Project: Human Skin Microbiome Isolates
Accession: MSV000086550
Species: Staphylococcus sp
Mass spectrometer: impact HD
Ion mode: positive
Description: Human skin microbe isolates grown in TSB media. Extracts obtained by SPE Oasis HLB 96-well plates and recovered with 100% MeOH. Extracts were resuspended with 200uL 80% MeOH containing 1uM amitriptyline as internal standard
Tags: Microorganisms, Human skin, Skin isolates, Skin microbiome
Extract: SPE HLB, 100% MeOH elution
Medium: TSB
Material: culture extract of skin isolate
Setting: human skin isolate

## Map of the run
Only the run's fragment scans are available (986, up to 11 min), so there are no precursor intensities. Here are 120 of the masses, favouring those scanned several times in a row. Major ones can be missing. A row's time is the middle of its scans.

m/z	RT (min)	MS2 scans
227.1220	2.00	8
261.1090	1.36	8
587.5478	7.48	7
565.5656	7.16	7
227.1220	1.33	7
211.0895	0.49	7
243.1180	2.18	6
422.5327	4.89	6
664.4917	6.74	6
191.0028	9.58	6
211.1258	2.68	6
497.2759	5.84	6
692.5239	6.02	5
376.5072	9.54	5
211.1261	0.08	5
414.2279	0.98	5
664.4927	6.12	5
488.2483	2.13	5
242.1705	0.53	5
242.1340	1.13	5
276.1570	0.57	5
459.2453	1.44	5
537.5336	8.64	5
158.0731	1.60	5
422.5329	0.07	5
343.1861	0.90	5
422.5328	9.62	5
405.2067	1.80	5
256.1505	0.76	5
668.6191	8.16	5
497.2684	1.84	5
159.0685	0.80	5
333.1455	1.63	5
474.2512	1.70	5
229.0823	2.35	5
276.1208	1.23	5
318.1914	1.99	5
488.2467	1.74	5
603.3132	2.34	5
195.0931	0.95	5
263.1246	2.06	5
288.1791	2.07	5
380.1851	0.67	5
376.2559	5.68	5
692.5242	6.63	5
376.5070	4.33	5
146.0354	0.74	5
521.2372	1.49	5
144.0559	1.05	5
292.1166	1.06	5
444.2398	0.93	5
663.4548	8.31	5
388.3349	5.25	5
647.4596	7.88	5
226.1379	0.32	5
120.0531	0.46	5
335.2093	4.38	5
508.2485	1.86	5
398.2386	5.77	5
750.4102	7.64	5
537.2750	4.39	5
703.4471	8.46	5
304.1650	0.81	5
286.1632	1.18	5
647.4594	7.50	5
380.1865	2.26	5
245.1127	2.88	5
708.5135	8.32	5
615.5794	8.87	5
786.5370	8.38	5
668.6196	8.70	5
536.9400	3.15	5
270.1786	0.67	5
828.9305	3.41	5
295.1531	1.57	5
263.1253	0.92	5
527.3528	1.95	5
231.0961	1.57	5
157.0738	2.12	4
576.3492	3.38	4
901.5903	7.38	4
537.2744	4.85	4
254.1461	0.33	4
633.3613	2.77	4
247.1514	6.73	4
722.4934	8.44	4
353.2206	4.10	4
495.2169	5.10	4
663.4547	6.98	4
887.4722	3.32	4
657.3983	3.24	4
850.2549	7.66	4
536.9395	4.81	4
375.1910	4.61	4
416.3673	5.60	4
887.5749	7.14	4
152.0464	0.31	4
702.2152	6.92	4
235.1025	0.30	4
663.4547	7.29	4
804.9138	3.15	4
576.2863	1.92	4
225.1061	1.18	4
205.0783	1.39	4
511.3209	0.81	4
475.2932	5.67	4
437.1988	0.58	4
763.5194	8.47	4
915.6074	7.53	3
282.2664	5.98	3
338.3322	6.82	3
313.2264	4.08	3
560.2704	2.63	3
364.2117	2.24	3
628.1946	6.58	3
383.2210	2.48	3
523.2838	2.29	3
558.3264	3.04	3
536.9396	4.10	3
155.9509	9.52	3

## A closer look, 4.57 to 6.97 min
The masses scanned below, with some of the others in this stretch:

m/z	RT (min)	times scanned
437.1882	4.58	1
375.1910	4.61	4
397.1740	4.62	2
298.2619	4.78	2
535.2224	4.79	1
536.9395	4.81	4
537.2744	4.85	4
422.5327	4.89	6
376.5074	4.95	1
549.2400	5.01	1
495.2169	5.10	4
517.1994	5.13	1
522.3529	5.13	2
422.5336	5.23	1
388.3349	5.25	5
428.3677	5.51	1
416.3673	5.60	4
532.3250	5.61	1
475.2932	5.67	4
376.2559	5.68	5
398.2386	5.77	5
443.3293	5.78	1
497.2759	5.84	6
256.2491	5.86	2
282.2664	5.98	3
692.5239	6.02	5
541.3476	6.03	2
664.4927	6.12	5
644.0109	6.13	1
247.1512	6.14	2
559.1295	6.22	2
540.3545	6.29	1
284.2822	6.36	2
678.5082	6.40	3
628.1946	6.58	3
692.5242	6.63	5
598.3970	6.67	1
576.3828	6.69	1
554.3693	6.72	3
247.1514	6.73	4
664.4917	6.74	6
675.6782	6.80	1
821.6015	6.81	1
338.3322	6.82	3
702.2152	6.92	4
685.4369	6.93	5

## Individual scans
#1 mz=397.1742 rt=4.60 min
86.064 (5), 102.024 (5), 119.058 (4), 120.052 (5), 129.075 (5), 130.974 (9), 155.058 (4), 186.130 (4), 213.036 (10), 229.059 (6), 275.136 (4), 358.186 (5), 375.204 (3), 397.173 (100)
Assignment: Best ion formula, uncertain: C20H26N2NaO5+. This scan alone may not settle the call.

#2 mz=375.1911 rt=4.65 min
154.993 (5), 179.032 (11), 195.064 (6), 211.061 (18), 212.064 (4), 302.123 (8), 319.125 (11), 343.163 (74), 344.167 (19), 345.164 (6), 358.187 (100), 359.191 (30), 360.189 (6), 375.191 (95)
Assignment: Best ion formula, uncertain: C20H27N2O5+. Another ion of the same compound would help confirm this.

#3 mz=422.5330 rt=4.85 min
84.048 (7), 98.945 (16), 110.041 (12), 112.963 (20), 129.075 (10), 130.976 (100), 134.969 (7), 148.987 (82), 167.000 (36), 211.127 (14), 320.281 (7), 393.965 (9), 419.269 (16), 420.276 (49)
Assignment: Reads as inorganic or metal-containing ion. (p = 0.80)

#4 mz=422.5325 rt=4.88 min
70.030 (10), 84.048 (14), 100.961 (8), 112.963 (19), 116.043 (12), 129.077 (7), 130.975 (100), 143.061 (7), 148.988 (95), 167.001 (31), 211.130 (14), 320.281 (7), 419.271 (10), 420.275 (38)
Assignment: Reads as inorganic or metal-containing ion. (p = 0.80)

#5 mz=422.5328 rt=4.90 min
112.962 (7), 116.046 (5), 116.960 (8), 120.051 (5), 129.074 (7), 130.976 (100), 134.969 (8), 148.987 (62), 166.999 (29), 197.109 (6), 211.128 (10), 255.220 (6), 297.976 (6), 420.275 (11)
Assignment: Reads as inorganic or metal-containing ion. (p = 0.80)

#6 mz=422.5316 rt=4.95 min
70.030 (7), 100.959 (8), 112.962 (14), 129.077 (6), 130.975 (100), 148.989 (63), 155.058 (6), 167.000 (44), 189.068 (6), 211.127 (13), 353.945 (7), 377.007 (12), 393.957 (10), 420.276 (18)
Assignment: Reads as inorganic or metal-containing ion. (p = 0.80)

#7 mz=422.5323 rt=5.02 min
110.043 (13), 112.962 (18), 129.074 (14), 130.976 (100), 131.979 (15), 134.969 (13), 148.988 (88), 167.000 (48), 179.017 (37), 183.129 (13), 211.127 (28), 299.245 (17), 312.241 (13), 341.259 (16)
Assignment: Reads as inorganic or metal-containing ion. This scan alone may not settle the call. (p = 0.78)

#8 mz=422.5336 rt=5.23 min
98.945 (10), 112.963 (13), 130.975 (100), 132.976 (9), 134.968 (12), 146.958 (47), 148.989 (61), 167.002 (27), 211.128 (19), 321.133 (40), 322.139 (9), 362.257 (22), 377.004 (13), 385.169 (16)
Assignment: Reads as inorganic or metal-containing ion. This scan alone may not settle the call. (p = 0.78)

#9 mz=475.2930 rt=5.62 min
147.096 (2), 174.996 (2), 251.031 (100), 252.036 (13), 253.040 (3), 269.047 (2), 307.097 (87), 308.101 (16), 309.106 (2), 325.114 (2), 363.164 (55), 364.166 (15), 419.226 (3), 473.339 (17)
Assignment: Best ion formula, uncertain: C26H35N8O+. Another ion of the same compound would help confirm this. Some main peaks are unassigned, so the spectrum may be mixed.

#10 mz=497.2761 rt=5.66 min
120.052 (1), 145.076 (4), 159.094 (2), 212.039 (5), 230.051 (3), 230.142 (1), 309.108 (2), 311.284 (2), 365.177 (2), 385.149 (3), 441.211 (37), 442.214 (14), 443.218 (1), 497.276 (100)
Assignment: Best ion formula, uncertain: C26H34N8NaO+. This scan alone may not settle the call. (p = 0.78).
Fragment ions: 145.076 = C9H9N2+ | 365.177 = C24H21N4+ | 385.149 = C18H18N8NaO+ | 441.211 = C22H26N8NaO+ loss of C4H8 | 497.276 = C26H34N8NaO+ (precursor)

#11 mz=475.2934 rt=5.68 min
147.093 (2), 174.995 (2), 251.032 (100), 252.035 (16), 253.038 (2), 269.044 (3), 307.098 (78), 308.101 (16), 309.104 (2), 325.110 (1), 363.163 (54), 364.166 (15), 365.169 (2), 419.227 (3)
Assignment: Best ion formula, uncertain: C26H35N8O+. Another ion of the same compound would help confirm this. Some main peaks are unassigned, so the spectrum may be mixed.

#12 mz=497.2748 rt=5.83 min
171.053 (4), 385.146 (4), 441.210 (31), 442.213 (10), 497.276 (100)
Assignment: Best ion formula, uncertain: C27H37N4O5+. This scan alone may not settle the call.

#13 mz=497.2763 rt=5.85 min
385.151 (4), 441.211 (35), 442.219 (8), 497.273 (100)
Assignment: Best ion formula, uncertain: C26H34N8NaO+. This scan alone may not settle the call. (p = 0.78).
Fragment ions: 385.151 = C18H18N8NaO+ | 441.211 = C22H26N8NaO+ loss of C4H8 | 442.219 = C22H27N8NaO+• | 497.273 = C26H34N8NaO+ (precursor)

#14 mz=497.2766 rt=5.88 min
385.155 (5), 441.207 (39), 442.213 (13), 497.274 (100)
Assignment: Best ion formula, uncertain: C27H37N4O5+. This scan alone may not settle the call.

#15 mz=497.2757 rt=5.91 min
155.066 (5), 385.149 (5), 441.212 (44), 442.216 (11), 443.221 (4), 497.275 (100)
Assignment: Best ion formula, uncertain: C27H37N4O5+. This scan alone may not settle the call. (p = 0.61).
Fragment ions: 155.066 = C3H11N2O5+ | 441.212 = C23H29N4O5+ loss of C4H8 | 497.275 = C27H37N4O5+ (precursor)

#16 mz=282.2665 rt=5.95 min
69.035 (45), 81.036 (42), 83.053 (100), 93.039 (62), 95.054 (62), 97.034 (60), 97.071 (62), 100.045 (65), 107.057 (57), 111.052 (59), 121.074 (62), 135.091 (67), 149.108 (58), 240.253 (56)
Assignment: Not annotated.

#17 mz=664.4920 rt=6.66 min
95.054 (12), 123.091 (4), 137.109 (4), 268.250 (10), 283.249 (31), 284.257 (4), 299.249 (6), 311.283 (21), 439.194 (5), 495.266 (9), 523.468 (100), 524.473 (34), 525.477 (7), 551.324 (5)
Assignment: Ion formula C35H71NO8P+; adduct and structure open.

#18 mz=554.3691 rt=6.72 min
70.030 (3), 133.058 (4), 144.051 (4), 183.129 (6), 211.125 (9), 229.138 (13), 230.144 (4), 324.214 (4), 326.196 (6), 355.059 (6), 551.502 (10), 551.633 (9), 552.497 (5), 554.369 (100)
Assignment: Unknown.

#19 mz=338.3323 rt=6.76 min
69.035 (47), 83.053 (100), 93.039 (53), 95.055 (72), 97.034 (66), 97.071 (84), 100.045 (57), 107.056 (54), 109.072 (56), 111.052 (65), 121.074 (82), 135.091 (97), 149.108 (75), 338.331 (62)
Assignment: Not annotated.

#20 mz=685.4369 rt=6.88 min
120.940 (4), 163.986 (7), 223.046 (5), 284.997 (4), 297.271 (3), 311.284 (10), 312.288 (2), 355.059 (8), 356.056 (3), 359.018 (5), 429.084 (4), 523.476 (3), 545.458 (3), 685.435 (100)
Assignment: Ion formula C42H63NaO4P+; adduct and structure open. Another ion of the same compound would help confirm this.

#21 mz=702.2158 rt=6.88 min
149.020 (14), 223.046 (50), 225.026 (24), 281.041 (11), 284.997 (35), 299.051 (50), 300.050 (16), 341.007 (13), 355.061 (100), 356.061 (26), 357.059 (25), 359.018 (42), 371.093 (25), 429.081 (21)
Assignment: Formula candidates: C33H40N3O10S2+, score 0.14.

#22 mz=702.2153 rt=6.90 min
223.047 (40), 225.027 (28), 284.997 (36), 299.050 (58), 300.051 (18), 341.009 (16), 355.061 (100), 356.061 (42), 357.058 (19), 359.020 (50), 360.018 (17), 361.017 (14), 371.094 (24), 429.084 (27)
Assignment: Formula candidates: C30H35F3N3O13+, score 0.77; C32H36N3O15+, score 0.23. Top candidate: [M+H]+ of C30H34F3N3O13. Under C30H35F3N3O13+: fragments: 284.997 C7H4F3N2O7+, 223.047 C11H6F3N2+.

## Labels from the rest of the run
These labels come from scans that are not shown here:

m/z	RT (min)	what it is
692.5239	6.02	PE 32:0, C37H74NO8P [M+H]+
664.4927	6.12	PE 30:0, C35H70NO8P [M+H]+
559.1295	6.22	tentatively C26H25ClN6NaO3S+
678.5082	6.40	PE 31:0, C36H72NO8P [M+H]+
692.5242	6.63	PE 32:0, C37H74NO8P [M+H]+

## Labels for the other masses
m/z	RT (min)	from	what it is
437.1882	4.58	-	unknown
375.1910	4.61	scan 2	tentatively C20H27N2O5+
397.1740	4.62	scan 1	tentatively C20H26N2NaO5+
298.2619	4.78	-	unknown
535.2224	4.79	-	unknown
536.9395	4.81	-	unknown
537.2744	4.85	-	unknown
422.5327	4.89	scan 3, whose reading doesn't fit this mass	unknown
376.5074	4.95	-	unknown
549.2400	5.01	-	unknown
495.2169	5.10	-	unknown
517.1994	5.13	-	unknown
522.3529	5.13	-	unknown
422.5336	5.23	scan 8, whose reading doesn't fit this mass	unknown
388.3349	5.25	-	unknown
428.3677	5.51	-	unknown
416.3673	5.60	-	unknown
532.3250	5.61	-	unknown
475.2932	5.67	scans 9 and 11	tentatively C26H35N8O+ (the spectrum may be mixed)
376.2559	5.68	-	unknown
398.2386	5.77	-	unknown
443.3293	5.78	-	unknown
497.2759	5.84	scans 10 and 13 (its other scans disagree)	tentatively C26H34N8NaO+
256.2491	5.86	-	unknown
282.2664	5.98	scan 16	unknown
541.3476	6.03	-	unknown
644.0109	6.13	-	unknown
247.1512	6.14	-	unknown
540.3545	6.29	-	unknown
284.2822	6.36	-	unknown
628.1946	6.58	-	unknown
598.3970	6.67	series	probably a PEG-type polymer or detergent, one of a series 44.026 Da apart in neutral mass
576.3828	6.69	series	probably a PEG-type polymer or detergent, one of a series 44.026 Da apart in neutral mass
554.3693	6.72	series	probably a PEG-type polymer or detergent, one of a series 44.026 Da apart in neutral mass
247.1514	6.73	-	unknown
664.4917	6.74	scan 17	probably C35H71NO8P+
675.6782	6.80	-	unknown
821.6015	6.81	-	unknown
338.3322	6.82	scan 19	unknown
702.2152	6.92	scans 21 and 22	unknown
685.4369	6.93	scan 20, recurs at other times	probably C42H63NaO4P+ (perhaps background, or a peak's tail)